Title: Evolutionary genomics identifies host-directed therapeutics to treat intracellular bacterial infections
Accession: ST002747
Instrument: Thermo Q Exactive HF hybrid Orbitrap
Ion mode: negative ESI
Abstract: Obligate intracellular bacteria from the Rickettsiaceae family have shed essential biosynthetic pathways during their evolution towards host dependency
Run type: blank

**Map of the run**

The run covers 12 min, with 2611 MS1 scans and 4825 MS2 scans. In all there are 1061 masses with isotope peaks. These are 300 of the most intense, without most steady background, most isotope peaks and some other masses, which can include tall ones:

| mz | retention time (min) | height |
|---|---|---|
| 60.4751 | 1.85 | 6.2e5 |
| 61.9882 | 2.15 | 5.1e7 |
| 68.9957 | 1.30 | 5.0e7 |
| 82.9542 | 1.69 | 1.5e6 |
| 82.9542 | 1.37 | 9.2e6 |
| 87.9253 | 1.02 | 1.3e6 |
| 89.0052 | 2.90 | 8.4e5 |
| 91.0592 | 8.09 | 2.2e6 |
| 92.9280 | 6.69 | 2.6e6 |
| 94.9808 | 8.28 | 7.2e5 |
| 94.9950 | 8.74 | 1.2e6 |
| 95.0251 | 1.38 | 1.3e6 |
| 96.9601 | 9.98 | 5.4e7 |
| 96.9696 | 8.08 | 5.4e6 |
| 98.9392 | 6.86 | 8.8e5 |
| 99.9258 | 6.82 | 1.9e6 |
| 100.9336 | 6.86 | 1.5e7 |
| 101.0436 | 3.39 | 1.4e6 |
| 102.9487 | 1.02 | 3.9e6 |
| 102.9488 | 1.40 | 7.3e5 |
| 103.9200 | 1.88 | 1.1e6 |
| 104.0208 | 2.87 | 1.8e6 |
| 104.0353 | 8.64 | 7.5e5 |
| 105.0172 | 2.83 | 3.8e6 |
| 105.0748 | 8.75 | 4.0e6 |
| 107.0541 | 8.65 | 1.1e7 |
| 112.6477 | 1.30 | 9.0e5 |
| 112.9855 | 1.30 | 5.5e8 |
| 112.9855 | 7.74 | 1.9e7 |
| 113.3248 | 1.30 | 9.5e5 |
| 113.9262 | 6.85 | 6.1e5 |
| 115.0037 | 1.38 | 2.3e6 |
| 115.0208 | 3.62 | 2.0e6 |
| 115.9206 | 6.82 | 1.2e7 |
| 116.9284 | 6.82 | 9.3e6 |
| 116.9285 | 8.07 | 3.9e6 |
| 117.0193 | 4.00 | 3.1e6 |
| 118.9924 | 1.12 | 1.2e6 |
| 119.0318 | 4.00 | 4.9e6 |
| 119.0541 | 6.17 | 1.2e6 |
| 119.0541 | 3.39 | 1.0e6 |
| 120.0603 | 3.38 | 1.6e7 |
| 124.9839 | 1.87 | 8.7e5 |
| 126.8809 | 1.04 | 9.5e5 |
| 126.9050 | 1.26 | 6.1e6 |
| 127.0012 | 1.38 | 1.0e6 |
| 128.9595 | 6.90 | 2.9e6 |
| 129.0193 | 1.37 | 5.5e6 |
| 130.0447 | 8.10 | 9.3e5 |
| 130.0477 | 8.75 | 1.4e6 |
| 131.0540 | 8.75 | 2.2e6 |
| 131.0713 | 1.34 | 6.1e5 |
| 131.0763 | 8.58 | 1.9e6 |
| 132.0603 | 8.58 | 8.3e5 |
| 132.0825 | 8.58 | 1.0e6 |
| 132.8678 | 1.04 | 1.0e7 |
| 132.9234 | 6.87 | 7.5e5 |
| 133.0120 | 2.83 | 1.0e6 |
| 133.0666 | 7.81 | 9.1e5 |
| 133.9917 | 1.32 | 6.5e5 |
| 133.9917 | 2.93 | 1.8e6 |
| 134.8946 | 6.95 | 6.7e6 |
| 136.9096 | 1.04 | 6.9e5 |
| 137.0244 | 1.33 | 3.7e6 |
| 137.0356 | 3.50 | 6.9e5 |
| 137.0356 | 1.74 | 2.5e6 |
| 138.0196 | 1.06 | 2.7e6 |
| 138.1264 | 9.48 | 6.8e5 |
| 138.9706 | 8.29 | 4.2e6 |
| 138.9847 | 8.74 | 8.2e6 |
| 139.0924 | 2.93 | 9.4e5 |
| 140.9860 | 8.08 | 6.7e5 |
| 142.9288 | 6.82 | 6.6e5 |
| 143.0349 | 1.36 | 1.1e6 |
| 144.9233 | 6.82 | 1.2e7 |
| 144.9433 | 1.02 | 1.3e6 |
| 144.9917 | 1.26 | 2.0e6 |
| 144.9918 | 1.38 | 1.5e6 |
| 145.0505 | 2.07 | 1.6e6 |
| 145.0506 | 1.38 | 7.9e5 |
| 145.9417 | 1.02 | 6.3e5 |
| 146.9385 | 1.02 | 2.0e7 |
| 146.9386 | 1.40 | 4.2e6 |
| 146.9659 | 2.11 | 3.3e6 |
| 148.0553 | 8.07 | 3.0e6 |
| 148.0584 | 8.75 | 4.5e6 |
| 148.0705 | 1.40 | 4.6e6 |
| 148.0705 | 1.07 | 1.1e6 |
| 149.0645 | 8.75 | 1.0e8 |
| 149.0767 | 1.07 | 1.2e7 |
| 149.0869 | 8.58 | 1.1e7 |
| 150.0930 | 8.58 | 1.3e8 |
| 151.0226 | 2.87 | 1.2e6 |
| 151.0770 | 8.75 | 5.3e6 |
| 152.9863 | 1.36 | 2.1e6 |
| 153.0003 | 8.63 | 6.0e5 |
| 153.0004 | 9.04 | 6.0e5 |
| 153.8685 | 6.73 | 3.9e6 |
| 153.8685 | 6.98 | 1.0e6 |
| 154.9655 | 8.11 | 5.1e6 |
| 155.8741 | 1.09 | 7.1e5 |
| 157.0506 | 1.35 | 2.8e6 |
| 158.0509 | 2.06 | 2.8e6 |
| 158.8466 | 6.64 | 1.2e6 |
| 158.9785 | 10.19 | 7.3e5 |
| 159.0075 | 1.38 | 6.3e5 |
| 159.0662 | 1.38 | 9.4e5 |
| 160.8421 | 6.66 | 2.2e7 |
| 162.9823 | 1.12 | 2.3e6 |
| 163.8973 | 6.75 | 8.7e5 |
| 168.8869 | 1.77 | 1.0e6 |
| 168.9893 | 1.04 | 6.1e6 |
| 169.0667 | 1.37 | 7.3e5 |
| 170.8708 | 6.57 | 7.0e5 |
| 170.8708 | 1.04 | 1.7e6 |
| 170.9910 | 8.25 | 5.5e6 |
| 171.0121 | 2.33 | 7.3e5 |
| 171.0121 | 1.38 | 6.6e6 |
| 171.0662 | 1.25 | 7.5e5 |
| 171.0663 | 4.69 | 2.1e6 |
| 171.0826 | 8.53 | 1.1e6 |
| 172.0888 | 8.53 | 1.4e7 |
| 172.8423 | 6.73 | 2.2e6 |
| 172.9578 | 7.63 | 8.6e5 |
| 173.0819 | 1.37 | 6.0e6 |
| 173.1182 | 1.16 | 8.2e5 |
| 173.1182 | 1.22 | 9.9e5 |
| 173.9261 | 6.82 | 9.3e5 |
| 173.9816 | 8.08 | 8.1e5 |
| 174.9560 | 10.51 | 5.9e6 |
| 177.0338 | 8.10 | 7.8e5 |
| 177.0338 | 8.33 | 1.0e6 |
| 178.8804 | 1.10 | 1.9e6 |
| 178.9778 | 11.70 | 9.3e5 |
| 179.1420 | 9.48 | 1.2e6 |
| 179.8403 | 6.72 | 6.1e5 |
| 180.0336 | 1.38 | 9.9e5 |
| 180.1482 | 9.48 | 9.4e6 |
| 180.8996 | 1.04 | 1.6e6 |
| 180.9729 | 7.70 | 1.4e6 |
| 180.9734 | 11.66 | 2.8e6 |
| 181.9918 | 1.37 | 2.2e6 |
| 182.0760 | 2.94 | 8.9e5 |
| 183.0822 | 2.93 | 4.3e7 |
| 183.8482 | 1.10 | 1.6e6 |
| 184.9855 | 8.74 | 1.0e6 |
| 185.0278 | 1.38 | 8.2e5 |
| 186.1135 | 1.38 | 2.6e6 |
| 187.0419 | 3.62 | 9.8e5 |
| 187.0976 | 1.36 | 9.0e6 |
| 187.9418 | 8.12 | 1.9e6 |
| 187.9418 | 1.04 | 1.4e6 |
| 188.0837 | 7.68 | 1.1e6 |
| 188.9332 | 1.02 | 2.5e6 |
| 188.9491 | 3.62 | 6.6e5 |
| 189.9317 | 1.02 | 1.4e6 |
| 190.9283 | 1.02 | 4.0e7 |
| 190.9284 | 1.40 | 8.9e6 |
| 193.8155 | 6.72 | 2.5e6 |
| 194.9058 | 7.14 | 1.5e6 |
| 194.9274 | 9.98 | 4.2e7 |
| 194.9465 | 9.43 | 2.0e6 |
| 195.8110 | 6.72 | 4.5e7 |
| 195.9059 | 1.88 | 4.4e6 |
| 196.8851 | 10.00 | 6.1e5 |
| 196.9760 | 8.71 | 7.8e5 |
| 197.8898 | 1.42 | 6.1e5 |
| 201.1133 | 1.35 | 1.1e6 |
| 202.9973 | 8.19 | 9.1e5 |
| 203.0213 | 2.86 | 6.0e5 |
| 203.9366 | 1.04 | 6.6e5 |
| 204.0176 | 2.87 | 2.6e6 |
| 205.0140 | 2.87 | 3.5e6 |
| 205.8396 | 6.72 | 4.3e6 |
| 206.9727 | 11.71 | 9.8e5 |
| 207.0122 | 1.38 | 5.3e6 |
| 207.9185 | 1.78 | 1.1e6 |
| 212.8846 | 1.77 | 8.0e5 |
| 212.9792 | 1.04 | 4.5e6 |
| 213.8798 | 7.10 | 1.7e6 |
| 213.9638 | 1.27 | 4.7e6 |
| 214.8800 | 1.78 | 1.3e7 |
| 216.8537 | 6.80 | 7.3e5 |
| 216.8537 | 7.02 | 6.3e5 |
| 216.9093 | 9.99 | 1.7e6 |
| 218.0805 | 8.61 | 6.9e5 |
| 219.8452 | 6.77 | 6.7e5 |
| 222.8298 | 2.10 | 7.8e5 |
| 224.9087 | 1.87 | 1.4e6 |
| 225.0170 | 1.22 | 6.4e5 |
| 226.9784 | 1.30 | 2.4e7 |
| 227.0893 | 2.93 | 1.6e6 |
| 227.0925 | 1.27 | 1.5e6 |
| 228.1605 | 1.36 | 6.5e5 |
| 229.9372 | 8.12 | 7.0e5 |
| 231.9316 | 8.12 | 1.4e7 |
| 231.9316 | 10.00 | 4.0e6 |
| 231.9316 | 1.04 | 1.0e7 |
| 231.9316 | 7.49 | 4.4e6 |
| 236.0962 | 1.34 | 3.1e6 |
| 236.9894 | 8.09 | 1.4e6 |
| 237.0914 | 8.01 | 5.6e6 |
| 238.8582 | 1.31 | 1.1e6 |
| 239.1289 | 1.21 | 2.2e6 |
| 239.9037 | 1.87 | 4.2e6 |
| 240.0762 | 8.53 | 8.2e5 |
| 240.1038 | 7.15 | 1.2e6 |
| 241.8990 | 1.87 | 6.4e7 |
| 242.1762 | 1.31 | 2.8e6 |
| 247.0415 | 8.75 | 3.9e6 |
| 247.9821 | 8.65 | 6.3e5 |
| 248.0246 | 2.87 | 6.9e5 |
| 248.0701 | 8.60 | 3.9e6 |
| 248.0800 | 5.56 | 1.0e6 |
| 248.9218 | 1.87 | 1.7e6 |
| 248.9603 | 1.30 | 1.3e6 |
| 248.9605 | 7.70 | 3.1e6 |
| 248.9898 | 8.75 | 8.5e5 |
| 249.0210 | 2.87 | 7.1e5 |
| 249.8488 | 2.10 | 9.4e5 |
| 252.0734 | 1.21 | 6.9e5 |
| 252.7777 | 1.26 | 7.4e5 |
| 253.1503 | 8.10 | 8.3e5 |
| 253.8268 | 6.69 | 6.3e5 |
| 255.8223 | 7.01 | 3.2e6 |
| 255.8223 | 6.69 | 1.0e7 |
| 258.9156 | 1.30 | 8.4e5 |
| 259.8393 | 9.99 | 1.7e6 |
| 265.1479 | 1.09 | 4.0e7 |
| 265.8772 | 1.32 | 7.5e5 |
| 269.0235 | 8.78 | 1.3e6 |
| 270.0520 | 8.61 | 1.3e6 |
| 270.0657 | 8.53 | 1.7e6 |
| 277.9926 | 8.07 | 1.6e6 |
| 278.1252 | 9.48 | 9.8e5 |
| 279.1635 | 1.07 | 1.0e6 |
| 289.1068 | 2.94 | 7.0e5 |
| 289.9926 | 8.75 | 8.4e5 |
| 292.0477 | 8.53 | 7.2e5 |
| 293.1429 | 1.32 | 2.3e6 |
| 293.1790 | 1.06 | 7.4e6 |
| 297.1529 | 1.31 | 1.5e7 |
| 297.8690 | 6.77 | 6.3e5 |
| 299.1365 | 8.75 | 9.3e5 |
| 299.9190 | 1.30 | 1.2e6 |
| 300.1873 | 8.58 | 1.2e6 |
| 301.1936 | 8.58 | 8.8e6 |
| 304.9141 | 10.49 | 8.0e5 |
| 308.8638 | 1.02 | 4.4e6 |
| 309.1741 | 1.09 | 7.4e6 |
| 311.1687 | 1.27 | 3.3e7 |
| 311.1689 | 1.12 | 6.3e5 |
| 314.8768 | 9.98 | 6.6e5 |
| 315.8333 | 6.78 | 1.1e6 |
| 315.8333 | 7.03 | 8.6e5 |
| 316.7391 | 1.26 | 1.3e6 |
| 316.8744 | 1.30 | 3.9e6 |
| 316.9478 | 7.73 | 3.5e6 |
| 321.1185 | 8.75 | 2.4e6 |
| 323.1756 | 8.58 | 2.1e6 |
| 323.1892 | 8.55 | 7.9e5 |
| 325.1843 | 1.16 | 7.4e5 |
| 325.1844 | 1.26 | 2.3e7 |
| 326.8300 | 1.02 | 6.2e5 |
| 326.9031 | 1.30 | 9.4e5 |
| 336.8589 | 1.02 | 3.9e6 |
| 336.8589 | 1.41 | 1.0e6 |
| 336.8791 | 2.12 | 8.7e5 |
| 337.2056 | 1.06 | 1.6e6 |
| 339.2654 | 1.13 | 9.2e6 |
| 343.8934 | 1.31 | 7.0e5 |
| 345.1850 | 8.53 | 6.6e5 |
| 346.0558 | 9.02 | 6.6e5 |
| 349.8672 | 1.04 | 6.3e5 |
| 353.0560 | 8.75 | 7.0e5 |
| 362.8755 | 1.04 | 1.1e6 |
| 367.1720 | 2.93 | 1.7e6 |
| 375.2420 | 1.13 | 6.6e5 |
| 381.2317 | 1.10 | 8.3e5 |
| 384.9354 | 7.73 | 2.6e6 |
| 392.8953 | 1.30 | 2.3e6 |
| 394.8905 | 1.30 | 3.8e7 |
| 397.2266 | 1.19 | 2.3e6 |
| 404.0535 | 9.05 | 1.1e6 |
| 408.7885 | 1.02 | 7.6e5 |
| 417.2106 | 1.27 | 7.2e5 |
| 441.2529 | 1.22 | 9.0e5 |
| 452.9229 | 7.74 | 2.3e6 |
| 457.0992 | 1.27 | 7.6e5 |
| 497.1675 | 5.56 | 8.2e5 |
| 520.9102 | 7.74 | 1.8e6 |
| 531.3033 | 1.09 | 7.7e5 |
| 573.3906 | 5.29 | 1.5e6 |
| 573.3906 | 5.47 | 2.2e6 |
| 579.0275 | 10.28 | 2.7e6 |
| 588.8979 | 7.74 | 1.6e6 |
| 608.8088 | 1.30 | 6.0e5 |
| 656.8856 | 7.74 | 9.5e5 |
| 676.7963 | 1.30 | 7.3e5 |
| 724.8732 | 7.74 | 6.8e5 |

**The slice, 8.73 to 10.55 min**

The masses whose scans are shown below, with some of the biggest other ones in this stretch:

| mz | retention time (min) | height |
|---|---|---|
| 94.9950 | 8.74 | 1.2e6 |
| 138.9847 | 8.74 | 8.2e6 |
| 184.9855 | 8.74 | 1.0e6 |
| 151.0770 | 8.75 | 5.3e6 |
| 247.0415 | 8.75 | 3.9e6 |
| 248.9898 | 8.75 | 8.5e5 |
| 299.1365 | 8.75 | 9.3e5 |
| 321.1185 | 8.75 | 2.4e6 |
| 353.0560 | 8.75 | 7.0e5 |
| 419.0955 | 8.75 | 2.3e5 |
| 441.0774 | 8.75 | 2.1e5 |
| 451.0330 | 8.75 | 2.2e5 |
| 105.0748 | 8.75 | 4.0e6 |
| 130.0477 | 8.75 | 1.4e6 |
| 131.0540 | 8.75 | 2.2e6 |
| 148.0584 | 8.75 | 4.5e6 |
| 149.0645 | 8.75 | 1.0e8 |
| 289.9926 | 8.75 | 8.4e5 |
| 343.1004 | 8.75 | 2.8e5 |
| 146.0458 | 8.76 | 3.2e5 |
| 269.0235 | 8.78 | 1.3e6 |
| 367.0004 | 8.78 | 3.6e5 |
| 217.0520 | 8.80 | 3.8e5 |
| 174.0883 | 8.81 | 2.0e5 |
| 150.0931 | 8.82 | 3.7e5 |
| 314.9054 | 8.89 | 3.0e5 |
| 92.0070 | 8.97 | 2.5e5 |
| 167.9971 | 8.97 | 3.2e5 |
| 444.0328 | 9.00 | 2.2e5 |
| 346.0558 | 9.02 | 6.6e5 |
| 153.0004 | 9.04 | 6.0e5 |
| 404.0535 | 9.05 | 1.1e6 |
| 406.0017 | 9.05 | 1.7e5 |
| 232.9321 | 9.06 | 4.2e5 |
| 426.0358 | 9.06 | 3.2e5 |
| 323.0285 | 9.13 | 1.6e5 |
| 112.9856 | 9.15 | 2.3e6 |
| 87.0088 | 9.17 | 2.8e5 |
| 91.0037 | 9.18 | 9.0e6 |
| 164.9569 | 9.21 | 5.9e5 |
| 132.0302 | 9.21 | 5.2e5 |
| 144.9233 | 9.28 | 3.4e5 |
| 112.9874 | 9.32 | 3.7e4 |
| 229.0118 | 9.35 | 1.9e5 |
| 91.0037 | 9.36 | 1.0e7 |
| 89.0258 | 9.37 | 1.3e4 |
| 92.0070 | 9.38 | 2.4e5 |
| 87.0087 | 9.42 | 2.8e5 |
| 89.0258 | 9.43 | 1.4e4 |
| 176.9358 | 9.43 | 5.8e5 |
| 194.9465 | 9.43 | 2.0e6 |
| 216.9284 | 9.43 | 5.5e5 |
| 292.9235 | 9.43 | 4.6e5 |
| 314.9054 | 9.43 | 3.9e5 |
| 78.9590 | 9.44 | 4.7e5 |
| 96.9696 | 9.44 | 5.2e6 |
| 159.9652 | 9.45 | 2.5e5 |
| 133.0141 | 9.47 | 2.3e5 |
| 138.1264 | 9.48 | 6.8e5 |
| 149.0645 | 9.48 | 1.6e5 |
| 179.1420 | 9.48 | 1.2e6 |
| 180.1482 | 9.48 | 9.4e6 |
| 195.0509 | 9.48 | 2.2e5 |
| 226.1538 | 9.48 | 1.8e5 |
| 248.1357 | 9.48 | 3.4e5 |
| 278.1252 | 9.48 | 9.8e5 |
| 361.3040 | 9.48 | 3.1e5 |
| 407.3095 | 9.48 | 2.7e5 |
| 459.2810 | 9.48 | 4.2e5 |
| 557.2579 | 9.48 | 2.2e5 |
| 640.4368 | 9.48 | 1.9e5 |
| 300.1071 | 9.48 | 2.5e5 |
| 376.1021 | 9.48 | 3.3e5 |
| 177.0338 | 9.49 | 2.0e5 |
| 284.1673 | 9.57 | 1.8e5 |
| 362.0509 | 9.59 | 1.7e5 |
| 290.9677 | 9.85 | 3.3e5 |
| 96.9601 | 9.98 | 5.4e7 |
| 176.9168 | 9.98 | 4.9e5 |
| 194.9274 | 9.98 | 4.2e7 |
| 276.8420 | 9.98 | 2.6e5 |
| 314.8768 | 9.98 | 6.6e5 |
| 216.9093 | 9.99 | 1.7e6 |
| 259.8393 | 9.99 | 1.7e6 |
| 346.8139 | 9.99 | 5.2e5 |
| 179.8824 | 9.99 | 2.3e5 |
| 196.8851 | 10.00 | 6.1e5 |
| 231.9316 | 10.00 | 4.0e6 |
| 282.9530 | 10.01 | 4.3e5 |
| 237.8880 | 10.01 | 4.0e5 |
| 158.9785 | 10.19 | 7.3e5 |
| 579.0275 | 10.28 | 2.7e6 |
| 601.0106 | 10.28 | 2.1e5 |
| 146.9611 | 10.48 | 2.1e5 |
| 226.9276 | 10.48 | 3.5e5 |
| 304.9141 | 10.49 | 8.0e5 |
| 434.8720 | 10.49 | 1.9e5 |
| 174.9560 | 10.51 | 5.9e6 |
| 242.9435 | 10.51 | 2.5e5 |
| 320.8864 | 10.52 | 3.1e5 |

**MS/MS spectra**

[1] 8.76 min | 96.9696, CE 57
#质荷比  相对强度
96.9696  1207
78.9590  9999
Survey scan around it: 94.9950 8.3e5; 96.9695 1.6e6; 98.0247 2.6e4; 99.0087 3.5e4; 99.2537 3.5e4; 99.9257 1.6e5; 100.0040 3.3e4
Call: Ion formula H2O4P-; adduct and structure open. Possibly formed in the source.
Peaks: 96.9696 = H2O4P- precursor | 78.9590 = O3P-

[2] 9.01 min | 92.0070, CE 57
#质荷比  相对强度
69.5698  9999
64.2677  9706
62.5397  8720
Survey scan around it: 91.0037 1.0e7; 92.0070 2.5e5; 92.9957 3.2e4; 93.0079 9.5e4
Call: Tentative composition C2H3O4-. What was isolated is the M+1 isotope of that ion.

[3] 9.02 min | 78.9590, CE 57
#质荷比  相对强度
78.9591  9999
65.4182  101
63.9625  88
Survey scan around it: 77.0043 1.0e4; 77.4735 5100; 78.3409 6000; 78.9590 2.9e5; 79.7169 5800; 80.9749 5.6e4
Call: This mass peaks at the same time as that of scan 1, which has this ion among its fragments, so it may be a piece broken off in the ion source. Without that clue: Tentative composition O3P-. Possibly formed in the source.

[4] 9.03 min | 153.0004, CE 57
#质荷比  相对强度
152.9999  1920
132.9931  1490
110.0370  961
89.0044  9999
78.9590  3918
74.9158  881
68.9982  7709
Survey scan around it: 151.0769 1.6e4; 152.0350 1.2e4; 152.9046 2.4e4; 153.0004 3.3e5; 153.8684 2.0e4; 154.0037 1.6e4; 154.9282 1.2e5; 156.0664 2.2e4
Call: Tentative composition C4H3F2O4-.
Peaks: 152.9999 = C4H3F2O4- precursor | 89.0044 = C3H2FO2- | 68.9982 = C3HO2-

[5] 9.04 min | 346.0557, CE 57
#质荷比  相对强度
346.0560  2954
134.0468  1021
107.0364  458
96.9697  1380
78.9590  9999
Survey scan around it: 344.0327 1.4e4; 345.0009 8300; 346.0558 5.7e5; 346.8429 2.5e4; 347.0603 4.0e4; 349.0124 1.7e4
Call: adenosine 5'-monophosphate, C10H14N5O7P, [M-H]-, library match (level 2). SMILES Nc1ncnc2c1ncn2C1OC(COP(=O)(O)O)C(O)C1O Alternative with the same formula: 3'-AMP (Nc1ncnc2c1ncn2C1OC(CO)C(OP(=O)(O)O)C1O). (Nucleosides, nucleotides, and analogues > Purine nucleotides).
Peaks: 346.0560 = C10H13N5O7P- precursor | 134.0468 = C5H4N5- | 107.0364 = C4H3N4- | 96.9697 = H2O4P- | 78.9590 = O3P-

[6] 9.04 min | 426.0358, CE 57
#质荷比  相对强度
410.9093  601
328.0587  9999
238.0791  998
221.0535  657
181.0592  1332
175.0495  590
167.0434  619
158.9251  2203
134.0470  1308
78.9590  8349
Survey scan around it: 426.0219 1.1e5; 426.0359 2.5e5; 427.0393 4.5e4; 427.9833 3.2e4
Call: Neutral losses: H3PO4 to 328.0587.

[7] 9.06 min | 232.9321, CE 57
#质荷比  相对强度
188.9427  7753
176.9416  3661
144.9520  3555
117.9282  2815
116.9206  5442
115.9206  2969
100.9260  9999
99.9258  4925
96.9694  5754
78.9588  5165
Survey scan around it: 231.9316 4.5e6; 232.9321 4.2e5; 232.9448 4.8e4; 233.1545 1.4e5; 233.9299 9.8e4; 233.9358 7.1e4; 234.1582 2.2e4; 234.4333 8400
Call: Likely inorganic or metal-containing ion.

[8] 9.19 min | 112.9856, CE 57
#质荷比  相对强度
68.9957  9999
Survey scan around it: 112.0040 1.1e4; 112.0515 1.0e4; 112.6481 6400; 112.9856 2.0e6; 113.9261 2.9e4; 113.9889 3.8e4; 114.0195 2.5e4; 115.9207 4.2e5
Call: Tentatively Trifluoroacetic acid, O=C(O)C(F)(F)F (C2HF3O2, [M-H]-). Likely class: Carboxylic acids and derivatives. This scan alone may not settle the call.
Peaks: 68.9957 = CF3-
Possible structures for C2HF3O2 [M-H]- (probability): Trifluoroacetic acid, O=C(O)C(F)(F)F, p=54% | 2,2-difluoro-2-hydroxyacetyl fluoride, O=C(F)C(O)(F)F, p=8% | 3,3,4-trifluorodioxetane, FC1OOC1(F)F, p=3% | other, p=35%

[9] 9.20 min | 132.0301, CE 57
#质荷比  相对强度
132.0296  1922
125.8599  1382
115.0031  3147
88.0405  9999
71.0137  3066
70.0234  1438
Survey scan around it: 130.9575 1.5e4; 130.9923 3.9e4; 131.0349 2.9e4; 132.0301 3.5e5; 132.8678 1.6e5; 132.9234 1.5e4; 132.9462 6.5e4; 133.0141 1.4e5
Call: Best structure, with high confidence: Aspartic acid, NC(CC(=O)O)C(=O)O (C4H7NO4, [M-H]-). Likely class: Carboxylic acids and derivatives.
Peaks: 132.0296 = C4H6NO4- precursor | 115.0031 = C4H3O4- | 88.0405 = C3H6NO2- | 71.0137 = C3H3O2-
Possible structures for C4H7NO4 [M-H]- (probability): Aspartic acid, NC(CC(=O)O)C(=O)O, p=96% | other, p=4%

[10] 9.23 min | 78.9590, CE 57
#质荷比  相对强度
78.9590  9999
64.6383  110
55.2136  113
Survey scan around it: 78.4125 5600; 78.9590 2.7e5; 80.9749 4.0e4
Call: This mass peaks at the same time as that of scan 1, whose fragments include this mass, so it may be a piece broken off in the ion source. From this scan alone: Ion formula O3P-; adduct and structure open. Possibly formed in the source.

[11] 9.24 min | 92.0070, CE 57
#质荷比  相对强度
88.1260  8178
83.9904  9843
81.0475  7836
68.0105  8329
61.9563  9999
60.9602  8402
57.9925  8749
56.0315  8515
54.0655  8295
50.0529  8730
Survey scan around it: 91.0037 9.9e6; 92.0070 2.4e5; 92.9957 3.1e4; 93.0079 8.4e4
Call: Tentative composition C2H3O4-. What was isolated is the M+1 isotope of that ion.

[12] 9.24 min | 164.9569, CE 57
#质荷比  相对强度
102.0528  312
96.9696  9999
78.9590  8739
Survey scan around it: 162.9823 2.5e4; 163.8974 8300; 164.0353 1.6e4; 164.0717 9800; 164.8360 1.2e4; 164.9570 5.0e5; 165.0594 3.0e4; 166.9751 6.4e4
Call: Likely inorganic or metal-containing ion.

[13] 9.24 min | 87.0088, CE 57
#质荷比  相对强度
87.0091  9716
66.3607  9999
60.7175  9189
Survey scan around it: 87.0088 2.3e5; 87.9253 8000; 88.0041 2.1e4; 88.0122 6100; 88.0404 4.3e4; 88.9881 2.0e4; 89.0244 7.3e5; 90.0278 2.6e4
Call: Tentative composition C3H3O3-. This scan alone may not settle the call. Much of the strong signal is not assigned to this ion.

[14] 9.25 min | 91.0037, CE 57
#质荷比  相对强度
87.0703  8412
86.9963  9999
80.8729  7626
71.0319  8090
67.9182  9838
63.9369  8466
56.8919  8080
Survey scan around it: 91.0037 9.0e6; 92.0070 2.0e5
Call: Tentative composition C2H3O4-. This scan alone may not settle the call. Much of the strong signal is not assigned to this ion.

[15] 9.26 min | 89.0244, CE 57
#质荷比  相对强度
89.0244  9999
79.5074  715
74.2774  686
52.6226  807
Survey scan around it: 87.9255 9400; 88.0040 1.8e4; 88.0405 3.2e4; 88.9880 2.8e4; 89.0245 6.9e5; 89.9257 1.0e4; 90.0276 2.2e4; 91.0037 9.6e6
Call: Ion formula C3H5O3-; adduct and structure open. This scan alone may not settle the call.

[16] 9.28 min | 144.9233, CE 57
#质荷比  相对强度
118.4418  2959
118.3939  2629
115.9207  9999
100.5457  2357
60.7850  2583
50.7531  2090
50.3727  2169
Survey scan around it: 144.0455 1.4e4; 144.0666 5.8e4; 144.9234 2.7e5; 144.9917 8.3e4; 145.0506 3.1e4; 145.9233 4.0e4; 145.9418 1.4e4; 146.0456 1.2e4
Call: Likely inorganic or metal-containing ion. This scan alone may not settle the call.

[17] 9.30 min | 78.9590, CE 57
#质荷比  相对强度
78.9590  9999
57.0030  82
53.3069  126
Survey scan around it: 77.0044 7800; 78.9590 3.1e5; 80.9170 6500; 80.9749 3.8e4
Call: This mass peaks at the same time as that of scan 1, which has this ion among its fragments, so it may be a piece broken off in the ion source. Without that clue: Ion formula O3P-; adduct and structure open. Possibly formed in the source.

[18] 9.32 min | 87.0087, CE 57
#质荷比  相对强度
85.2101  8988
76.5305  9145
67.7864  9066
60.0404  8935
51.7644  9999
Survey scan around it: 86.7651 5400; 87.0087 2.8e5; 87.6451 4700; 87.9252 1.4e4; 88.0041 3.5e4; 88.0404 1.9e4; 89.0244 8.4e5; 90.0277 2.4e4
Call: Tentative composition C3H3O3-. This scan alone may not settle the call. Much of the strong signal is not assigned to this ion.

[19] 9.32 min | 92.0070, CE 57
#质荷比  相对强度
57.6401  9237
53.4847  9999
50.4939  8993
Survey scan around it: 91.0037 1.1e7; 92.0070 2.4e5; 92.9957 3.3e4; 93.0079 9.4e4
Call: Tentative composition C2H3O4-. What was isolated is the M+1 isotope of that ion.

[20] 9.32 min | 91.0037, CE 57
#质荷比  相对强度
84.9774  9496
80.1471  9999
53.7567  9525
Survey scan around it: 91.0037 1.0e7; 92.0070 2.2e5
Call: Tentative composition C2H3O4-. This scan alone may not settle the call. Much of the strong signal is not assigned to this ion.

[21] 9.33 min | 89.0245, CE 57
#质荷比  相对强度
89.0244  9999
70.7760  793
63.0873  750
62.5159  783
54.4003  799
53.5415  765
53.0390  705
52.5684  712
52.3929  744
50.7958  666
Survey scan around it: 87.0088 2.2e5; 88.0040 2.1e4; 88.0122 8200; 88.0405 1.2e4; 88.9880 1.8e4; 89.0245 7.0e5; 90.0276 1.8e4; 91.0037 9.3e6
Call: Tentative composition C3H5O3-. This scan alone may not settle the call.

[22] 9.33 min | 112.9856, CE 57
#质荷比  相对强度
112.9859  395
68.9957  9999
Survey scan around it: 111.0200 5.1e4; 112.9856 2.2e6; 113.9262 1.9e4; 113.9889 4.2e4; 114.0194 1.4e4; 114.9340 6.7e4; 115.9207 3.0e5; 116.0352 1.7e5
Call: Tentatively Trifluoroacetic acid, O=C(O)C(F)(F)F (C2HF3O2, [M-H]-). Likely class: Carboxylic acids and derivatives.
Peaks: 112.9859 = C2F3O2- precursor | 68.9957 = CF3-
Possible structures for C2HF3O2 [M-H]- (probability): Trifluoroacetic acid, O=C(O)C(F)(F)F, p=51% | 2,2-difluoro-2-hydroxyacetyl fluoride, O=C(F)C(O)(F)F, p=16% | fluoro 2,2-difluoroacetate, O=C(OF)C(F)F, p=4% | other, p=29%

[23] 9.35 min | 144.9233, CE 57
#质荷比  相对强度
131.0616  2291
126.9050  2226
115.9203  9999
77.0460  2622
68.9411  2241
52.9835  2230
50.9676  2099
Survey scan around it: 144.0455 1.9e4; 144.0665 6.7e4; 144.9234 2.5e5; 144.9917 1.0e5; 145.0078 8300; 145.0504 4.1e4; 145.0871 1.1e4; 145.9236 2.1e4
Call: Likely inorganic or metal-containing ion.

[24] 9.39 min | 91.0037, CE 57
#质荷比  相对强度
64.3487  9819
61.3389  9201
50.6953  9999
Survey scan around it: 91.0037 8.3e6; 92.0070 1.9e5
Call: Tentative composition C2H3O4-. This scan alone may not settle the call. Much of the strong signal is not assigned to this ion.

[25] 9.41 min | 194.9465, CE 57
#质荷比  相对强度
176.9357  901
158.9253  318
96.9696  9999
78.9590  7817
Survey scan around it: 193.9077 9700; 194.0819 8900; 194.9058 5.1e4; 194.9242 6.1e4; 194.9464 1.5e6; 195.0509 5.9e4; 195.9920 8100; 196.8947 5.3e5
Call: Likely inorganic or metal-containing ion.

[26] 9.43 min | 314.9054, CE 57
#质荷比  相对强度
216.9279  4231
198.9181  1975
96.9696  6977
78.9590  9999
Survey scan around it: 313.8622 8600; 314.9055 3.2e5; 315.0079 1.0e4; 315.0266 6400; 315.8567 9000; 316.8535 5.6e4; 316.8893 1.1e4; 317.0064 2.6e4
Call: Likely inorganic or metal-containing ion.

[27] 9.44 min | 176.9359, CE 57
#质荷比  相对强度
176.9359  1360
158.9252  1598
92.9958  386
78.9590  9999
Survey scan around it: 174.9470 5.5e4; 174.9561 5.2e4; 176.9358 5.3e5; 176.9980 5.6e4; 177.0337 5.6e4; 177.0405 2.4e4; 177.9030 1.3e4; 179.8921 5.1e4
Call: Neutral losses: H2O to 158.9252, H3PO4 to 78.9590.

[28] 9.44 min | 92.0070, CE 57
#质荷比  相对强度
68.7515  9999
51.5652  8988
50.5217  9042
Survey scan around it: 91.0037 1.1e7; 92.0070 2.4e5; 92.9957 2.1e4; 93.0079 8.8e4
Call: Tentative composition C2H3O4-. What was isolated is the M+1 isotope of that ion.

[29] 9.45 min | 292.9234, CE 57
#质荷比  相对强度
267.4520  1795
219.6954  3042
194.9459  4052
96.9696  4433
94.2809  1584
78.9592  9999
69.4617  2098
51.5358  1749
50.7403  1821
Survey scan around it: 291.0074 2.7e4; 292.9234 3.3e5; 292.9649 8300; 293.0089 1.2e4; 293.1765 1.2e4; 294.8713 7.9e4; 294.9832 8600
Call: Likely inorganic or metal-containing ion.

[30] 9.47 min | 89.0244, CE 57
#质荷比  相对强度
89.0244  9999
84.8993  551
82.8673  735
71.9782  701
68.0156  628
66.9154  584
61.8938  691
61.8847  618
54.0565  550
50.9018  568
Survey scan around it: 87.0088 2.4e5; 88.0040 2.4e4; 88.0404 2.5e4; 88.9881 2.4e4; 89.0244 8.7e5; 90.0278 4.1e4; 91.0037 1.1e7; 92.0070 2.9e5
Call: Tentative composition C3H5O3-.

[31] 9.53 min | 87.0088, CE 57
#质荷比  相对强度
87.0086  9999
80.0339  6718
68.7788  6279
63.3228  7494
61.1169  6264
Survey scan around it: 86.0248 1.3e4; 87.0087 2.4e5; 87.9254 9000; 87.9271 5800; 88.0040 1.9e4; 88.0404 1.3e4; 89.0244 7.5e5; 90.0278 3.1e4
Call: Tentative composition C3H3O3-. This scan alone may not settle the call. Much of the strong signal is not assigned to this ion.

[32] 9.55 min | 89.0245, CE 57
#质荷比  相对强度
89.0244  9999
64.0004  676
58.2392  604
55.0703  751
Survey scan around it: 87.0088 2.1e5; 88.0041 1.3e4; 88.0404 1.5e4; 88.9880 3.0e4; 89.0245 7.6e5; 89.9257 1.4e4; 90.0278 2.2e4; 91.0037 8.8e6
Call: Ion formula C3H5O3-; adduct and structure open. This scan alone may not settle the call.

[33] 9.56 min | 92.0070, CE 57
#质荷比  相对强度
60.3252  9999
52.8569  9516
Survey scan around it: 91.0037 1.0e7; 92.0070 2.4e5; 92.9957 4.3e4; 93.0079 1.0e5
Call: Tentative composition C2H3O4-. What was isolated is the M+1 isotope of that ion.

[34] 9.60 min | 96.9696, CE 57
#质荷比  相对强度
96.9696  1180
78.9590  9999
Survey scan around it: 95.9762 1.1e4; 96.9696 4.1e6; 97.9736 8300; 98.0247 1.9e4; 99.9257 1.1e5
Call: Ion formula H2O4P-; adduct and structure open. Possibly formed in the source.
Peaks: 96.9696 = H2O4P- precursor | 78.9590 = O3P-

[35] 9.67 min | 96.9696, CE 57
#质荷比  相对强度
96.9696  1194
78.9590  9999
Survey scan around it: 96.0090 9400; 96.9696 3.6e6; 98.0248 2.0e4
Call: Ion formula H2O4P-; adduct and structure open. Possibly formed in the source.
Peaks: 96.9696 = H2O4P- precursor | 78.9590 = O3P-

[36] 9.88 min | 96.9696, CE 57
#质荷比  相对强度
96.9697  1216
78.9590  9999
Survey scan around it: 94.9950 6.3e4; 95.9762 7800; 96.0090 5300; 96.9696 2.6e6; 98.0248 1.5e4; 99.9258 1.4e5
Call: Ion formula H2O4P-; adduct and structure open. Possibly formed in the source.
Peaks: 96.9697 = H2O4P- precursor | 78.9590 = O3P-

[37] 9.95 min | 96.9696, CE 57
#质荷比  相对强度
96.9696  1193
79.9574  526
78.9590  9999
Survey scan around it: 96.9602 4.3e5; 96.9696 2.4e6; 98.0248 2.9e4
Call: Ion formula H2O4P-; adduct and structure open. Possibly formed in the source.
Peaks: 96.9696 = H2O4P- precursor | 78.9590 = O3P-

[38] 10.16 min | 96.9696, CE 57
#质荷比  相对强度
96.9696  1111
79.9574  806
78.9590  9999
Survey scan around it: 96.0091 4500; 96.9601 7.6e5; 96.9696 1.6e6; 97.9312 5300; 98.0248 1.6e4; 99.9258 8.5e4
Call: Ion formula H2O4P-; adduct and structure open. Possibly formed in the source.
Peaks: 96.9696 = H2O4P- precursor | 78.9590 = O3P-

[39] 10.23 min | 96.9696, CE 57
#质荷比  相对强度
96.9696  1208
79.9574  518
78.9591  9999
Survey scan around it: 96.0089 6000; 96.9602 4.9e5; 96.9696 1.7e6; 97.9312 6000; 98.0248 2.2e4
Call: Ion formula H2O4P-; adduct and structure open. Possibly formed in the source.
Peaks: 96.9696 = H2O4P- precursor | 78.9591 = O3P-

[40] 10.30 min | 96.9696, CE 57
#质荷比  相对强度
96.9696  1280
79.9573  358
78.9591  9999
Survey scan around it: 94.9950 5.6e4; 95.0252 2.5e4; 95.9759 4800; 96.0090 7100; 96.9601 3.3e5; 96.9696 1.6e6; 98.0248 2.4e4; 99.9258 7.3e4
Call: Ion formula H2O4P-; adduct and structure open. Possibly formed in the source.
Peaks: 96.9696 = H2O4P- precursor | 78.9591 = O3P-

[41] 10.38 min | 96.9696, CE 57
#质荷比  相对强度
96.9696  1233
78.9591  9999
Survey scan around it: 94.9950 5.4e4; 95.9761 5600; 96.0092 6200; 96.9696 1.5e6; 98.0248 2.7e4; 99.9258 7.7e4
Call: Ion formula H2O4P-; adduct and structure open. Possibly formed in the source.
Peaks: 96.9696 = H2O4P- precursor | 78.9591 = O3P-

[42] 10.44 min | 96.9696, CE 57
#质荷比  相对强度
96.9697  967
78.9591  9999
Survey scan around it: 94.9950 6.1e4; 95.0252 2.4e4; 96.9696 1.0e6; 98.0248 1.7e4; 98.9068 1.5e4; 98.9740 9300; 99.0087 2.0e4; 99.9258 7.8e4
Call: Ion formula H2O4P-; adduct and structure open. Possibly formed in the source.
Peaks: 96.9697 = H2O4P- precursor | 78.9591 = O3P-

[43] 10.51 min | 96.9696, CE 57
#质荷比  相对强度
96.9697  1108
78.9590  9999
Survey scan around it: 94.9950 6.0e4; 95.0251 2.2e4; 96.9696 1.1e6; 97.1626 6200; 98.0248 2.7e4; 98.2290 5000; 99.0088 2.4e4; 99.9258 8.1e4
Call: Ion formula H2O4P-; adduct and structure open. Possibly formed in the source.
Peaks: 96.9697 = H2O4P- precursor | 78.9590 = O3P-

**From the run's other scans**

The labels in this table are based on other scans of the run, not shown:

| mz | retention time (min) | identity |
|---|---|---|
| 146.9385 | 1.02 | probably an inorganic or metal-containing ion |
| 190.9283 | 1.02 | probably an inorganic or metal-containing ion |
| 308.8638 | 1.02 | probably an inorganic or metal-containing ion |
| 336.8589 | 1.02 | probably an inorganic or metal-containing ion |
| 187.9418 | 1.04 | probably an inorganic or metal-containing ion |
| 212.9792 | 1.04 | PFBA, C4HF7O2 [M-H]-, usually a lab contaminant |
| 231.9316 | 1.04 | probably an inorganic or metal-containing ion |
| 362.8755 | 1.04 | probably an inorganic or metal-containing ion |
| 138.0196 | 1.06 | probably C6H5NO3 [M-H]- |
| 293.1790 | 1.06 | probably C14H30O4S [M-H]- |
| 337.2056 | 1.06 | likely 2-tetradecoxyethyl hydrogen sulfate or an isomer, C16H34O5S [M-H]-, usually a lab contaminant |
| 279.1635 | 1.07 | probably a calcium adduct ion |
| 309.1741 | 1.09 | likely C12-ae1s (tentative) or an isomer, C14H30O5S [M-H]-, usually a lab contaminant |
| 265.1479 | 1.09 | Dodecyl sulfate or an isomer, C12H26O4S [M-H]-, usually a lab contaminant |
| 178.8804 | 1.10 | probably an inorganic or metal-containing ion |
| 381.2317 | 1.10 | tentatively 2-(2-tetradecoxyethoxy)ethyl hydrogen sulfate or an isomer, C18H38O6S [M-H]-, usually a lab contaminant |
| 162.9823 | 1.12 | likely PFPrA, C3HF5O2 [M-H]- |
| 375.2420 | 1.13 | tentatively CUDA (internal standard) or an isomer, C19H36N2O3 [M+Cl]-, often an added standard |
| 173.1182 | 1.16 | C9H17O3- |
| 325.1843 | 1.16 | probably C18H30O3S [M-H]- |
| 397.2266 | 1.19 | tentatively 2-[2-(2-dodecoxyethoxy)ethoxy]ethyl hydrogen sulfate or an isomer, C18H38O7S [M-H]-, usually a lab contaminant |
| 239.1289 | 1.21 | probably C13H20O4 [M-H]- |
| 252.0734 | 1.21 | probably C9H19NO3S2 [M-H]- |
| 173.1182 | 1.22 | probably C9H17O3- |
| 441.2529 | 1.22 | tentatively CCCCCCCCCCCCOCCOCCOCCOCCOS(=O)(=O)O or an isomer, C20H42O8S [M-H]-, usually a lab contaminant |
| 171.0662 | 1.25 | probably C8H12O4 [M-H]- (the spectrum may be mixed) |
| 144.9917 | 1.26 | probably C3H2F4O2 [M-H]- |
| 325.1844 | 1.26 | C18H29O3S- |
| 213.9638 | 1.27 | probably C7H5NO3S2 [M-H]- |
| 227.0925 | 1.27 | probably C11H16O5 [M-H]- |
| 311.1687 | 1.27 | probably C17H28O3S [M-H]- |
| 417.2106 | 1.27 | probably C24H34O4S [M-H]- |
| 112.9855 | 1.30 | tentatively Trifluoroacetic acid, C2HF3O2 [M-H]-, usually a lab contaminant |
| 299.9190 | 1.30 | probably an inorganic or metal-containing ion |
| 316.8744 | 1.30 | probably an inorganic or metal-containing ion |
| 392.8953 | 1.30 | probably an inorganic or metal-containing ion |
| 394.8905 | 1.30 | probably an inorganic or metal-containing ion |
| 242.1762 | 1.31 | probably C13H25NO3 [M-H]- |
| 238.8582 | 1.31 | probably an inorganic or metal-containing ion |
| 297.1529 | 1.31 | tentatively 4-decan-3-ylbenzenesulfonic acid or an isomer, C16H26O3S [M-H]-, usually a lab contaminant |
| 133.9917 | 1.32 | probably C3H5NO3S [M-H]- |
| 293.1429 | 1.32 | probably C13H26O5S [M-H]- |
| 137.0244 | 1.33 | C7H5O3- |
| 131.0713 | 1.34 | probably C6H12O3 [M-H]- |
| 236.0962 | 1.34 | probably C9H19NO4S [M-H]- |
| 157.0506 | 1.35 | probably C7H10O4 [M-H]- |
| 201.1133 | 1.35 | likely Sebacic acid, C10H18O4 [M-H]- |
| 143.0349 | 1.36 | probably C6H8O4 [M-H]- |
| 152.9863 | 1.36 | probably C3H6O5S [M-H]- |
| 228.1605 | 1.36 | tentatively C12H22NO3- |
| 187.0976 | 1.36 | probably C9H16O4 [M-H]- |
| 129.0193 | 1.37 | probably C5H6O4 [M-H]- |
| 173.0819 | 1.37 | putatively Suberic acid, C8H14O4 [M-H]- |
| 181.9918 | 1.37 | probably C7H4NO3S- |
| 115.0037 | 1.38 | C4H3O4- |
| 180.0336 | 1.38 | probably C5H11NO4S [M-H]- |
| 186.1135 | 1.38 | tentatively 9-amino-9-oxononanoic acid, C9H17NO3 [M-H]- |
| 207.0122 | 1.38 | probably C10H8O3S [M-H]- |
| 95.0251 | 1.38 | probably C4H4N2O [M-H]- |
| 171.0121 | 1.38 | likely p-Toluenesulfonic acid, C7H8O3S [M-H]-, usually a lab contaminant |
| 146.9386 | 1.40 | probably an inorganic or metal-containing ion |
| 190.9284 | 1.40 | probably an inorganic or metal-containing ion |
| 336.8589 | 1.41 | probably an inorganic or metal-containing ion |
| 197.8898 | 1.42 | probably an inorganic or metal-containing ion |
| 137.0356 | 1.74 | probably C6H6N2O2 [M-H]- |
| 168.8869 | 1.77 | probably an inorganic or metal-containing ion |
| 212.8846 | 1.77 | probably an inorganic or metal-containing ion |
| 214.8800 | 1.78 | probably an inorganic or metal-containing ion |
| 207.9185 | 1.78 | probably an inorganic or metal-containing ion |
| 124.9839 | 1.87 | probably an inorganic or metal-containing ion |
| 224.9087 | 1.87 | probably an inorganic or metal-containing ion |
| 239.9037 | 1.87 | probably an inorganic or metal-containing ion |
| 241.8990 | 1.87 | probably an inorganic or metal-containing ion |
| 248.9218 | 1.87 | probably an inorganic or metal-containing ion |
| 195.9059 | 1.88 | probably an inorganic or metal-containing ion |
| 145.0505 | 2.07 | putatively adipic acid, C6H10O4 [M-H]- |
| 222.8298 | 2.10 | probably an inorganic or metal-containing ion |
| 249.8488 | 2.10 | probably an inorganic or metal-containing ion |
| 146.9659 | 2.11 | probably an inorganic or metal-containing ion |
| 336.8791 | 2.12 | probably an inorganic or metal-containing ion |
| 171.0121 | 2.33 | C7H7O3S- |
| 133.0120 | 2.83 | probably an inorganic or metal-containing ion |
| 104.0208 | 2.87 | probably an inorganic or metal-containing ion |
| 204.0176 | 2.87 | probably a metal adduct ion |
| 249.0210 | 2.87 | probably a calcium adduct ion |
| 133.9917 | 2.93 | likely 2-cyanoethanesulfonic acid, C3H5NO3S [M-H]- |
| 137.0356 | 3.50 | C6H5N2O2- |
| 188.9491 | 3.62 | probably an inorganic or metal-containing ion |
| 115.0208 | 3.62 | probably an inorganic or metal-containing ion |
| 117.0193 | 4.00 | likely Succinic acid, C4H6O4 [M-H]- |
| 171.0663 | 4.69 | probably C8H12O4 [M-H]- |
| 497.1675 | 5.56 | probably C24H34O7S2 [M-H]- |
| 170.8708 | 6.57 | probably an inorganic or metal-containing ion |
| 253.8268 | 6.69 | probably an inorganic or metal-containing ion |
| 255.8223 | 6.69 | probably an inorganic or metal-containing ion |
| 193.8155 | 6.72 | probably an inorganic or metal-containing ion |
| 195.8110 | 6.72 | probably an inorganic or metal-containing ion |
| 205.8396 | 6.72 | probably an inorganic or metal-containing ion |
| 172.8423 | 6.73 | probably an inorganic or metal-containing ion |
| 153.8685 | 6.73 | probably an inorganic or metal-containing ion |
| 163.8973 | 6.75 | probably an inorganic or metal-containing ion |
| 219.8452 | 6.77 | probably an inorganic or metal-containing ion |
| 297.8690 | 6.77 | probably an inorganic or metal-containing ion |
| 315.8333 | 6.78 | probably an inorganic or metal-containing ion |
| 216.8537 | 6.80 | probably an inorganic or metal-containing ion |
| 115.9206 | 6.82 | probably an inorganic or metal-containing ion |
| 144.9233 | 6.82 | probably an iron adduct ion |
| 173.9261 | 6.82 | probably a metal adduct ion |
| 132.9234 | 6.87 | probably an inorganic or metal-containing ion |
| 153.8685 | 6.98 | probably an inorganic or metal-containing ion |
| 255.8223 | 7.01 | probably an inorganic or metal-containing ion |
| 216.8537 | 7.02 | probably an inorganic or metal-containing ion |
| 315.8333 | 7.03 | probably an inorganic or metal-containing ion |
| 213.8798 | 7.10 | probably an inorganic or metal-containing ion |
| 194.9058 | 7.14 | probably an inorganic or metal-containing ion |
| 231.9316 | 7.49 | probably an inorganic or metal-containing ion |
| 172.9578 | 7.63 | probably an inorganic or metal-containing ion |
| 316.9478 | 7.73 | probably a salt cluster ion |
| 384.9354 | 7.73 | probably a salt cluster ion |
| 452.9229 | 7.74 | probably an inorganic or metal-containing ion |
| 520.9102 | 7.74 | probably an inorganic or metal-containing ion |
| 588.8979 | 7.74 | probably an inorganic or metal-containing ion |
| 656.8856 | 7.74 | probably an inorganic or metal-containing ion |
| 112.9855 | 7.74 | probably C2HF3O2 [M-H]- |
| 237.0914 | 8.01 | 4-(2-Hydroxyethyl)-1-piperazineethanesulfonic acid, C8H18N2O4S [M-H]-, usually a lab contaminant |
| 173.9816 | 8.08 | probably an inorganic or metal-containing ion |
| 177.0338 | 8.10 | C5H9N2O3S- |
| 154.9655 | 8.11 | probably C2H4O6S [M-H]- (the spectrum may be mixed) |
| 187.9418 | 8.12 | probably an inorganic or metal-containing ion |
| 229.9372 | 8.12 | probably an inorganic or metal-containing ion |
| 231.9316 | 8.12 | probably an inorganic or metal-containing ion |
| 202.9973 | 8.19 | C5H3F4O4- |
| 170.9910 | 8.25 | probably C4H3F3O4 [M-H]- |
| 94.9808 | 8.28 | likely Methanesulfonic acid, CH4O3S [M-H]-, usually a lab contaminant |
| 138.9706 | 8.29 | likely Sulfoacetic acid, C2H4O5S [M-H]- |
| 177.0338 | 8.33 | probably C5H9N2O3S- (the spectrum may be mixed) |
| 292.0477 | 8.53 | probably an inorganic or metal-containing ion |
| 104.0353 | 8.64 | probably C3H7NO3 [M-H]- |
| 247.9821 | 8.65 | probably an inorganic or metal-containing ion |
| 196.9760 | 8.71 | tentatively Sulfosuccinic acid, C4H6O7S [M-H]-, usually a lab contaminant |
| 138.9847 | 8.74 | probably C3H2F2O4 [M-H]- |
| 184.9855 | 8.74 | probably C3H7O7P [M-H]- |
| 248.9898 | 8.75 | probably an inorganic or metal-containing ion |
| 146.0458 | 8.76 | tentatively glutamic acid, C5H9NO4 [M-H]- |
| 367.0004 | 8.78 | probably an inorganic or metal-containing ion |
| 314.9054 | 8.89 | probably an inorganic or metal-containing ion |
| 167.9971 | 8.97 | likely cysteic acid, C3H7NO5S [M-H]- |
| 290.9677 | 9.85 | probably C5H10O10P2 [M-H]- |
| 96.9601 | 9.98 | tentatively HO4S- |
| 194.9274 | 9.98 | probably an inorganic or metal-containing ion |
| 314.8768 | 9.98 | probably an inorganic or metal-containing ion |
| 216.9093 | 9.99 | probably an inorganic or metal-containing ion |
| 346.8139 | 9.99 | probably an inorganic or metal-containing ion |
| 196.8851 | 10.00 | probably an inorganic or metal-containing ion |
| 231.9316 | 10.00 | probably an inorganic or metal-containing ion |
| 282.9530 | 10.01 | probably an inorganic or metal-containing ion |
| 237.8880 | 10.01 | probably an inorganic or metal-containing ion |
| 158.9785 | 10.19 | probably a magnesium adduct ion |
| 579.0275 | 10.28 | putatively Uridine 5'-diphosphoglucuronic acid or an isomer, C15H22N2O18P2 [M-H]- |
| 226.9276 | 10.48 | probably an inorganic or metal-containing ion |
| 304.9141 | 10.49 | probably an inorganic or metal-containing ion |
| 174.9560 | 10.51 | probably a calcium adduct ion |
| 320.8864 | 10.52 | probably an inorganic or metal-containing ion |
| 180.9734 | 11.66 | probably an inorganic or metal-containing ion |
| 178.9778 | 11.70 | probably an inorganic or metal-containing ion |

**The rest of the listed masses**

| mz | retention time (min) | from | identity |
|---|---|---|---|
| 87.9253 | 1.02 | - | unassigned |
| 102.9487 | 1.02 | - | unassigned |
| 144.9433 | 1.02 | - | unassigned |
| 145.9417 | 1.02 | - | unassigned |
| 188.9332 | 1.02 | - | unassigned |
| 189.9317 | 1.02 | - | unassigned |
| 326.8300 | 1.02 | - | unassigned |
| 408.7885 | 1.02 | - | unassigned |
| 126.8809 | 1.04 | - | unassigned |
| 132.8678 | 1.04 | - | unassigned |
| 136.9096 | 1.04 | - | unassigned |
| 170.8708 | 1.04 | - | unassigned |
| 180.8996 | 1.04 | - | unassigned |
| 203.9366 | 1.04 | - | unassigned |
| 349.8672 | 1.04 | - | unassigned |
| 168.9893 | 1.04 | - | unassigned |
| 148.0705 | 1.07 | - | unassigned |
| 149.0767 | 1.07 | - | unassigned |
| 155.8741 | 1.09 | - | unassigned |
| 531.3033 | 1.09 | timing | probably [2M-H]- of the molecule that gives 265.1479 (Dodecyl sulfate or an isomer), usually a lab contaminant |
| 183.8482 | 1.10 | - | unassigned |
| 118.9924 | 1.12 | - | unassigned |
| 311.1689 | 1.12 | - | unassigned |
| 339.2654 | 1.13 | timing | probably [M-H]- of the molecule that gives 375.2420 (tentatively CUDA (internal standard) or an isomer), often an added standard |
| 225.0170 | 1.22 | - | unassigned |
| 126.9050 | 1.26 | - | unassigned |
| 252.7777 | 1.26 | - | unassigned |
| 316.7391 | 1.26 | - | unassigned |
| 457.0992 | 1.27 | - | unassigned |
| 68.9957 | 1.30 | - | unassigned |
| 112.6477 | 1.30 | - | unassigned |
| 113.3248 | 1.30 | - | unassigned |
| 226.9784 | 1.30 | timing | probably [2M-H]- of the molecule that gives 112.9855 (tentatively Trifluoroacetic acid), usually a lab contaminant |
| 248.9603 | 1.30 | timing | probably [2M+Na-2H]- of the molecule that gives 112.9855 (tentatively Trifluoroacetic acid), usually a lab contaminant |
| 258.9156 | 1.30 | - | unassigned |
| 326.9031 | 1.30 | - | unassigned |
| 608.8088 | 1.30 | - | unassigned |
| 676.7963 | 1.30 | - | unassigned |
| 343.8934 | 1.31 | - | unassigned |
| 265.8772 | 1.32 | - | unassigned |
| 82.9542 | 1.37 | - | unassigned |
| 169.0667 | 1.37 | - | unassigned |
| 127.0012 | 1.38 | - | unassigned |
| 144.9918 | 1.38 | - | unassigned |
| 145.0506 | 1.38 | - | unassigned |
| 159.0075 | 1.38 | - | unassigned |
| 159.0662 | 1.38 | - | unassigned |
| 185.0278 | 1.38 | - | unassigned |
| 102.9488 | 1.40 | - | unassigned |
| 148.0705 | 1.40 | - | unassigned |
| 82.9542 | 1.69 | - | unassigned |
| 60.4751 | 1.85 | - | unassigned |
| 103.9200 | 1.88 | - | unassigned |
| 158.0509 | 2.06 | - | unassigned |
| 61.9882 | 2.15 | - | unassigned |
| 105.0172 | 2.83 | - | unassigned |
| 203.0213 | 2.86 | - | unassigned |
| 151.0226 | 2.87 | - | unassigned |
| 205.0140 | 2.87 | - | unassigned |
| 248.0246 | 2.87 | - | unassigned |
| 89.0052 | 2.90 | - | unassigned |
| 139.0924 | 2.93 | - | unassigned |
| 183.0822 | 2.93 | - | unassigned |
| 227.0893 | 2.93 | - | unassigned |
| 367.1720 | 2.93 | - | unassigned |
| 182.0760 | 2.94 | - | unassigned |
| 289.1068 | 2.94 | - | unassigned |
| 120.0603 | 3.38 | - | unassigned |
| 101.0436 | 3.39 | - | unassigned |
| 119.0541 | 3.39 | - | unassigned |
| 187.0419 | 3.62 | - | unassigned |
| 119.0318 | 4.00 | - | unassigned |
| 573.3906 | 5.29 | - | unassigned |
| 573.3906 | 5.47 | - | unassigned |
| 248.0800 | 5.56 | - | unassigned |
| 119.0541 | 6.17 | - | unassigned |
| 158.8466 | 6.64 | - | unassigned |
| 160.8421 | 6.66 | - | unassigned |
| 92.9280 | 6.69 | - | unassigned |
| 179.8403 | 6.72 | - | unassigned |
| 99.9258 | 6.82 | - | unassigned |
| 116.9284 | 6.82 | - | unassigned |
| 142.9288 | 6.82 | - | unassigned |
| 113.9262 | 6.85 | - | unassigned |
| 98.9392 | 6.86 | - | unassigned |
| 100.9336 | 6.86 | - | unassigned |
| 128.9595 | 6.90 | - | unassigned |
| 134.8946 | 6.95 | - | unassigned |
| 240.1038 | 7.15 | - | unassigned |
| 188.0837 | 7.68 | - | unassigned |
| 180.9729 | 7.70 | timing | probably [M-H+HCOONa]- of the molecule that gives 112.9855 (C2HF3O2) |
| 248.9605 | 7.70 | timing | probably [2M+Na-2H]- of the molecule that gives 112.9855 (C2HF3O2) |
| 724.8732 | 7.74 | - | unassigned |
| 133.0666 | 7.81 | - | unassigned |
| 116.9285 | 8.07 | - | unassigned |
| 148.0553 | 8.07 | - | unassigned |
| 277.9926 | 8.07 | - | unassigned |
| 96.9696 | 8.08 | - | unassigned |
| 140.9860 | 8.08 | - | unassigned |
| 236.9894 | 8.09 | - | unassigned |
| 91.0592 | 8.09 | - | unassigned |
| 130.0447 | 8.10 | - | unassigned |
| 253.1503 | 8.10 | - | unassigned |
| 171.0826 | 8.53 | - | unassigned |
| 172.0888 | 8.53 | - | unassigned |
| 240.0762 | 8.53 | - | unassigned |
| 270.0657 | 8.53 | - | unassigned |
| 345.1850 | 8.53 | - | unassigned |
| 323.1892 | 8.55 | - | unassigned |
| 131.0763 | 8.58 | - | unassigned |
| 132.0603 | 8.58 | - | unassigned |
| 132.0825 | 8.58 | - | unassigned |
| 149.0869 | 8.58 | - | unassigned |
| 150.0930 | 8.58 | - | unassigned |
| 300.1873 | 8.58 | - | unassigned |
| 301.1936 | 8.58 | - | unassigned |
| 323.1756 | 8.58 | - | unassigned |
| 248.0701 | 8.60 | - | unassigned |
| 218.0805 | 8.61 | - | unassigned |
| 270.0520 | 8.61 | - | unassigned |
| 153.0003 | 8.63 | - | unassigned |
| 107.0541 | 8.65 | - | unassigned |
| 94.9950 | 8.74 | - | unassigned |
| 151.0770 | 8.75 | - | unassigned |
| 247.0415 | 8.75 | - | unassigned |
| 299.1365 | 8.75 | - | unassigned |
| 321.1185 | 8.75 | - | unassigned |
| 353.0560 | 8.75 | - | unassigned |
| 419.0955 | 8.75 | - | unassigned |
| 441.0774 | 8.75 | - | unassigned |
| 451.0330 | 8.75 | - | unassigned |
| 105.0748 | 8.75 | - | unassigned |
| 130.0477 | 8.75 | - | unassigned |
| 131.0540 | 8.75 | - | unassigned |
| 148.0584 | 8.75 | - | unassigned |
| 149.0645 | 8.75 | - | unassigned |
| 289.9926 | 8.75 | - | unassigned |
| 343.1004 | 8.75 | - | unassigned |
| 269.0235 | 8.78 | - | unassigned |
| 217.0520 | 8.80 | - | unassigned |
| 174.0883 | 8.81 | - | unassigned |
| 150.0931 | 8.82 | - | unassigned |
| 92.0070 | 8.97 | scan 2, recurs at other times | perhaps an isotope peak of C2H3O4- (perhaps background, or a peak's tail) |
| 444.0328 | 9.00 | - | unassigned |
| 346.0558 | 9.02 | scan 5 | putatively adenosine 5'-monophosphate or an isomer, C10H14N5O7P [M-H]- |
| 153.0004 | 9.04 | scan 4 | tentatively C4H3F2O4- |
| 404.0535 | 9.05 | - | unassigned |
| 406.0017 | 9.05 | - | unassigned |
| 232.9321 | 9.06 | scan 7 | probably an inorganic or metal-containing ion |
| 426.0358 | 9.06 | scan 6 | unassigned |
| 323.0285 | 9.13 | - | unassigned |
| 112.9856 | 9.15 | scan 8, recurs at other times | tentatively Trifluoroacetic acid, C2HF3O2 [M-H]-, usually a lab contaminant (perhaps background, or a peak's tail) |
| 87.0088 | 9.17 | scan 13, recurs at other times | tentatively C3H3O3- (the spectrum may be mixed) (perhaps background, or a peak's tail) |
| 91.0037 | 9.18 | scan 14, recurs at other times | tentatively C2H3O4- (the spectrum may be mixed) (perhaps background, or a peak's tail) |
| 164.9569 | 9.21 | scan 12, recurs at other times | probably an inorganic or metal-containing ion (perhaps background, or a peak's tail) |
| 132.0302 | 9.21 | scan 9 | Aspartic acid, C4H7NO4 [M-H]- |
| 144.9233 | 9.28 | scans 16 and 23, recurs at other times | probably an inorganic or metal-containing ion (perhaps background, or a peak's tail) |
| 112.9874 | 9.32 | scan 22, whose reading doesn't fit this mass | unassigned |
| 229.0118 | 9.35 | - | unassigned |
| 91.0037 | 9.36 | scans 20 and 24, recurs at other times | tentatively C2H3O4- (the spectrum may be mixed) (perhaps background, or a peak's tail) |
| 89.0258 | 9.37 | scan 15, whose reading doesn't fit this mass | unassigned |
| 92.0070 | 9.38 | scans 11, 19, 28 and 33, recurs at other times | perhaps an isotope peak of C2H3O4- (perhaps background, or a peak's tail) |
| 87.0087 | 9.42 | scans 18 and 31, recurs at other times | tentatively C3H3O3- (the spectrum may be mixed) (perhaps background, or a peak's tail) |
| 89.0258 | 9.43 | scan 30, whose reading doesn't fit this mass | unassigned |
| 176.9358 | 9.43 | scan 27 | unassigned |
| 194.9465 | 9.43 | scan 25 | probably an inorganic or metal-containing ion |
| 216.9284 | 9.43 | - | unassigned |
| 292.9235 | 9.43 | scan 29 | probably an inorganic or metal-containing ion |
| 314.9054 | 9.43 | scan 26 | probably an inorganic or metal-containing ion |
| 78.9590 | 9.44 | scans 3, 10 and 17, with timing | O3P-, probably an in-source fragment of the molecule that gives 96.9696 (H2O4P-) |
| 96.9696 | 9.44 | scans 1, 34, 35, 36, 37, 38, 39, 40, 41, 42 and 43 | probably H2O4P- |
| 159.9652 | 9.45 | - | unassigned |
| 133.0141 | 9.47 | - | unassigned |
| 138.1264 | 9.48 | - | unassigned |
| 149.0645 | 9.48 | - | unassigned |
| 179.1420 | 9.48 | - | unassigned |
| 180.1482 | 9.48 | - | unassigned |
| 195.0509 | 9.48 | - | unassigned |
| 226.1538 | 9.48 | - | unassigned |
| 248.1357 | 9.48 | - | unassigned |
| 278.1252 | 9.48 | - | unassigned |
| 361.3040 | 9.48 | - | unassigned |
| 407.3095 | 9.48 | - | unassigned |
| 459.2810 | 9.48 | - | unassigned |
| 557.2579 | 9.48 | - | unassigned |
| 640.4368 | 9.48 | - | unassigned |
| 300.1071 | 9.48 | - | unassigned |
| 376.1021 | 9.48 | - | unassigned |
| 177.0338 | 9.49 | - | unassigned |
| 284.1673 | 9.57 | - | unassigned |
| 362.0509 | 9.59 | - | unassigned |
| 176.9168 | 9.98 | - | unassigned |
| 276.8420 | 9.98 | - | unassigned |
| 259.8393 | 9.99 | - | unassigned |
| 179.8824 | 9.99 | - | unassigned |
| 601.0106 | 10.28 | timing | probably [M+Na-2H]- of the molecule that gives 579.0275 (putatively Uridine 5'-diphosphoglucuronic acid or an isomer) |
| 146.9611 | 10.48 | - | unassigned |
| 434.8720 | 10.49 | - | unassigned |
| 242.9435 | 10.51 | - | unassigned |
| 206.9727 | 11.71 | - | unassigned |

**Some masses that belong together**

- At 1.09 min, 2 masses probably come from one molecule, Dodecyl sulfate or an isomer (C12H26O4S), usually a lab contaminant: 265.1479 [M-H]- and 531.3033 [2M-H]-.
- At 1.13 min, 2 masses probably come from one molecule, tentatively CUDA (internal standard) or an isomer (C19H36N2O3), often an added standard: 375.2420 [M+Cl]- and 339.2654 [M-H]-.
- At 1.30 min, 3 masses probably come from one molecule, tentatively Trifluoroacetic acid (C2HF3O2), usually a lab contaminant: 112.9855 [M-H]-, 226.9784 [2M-H]- and 248.9603 [2M+Na-2H]-.
- At 7.74 min, 3 masses probably come from one molecule, C2HF3O2: 112.9855 [M-H]-, 180.9729 [M-H+HCOONa]- and 248.9605 [2M+Na-2H]-.
- At 10.28 min, 2 masses probably come from one molecule, putatively Uridine 5'-diphosphoglucuronic acid or an isomer (C15H22N2O18P2): 579.0275 [M-H]- and 601.0106 [M+Na-2H]-.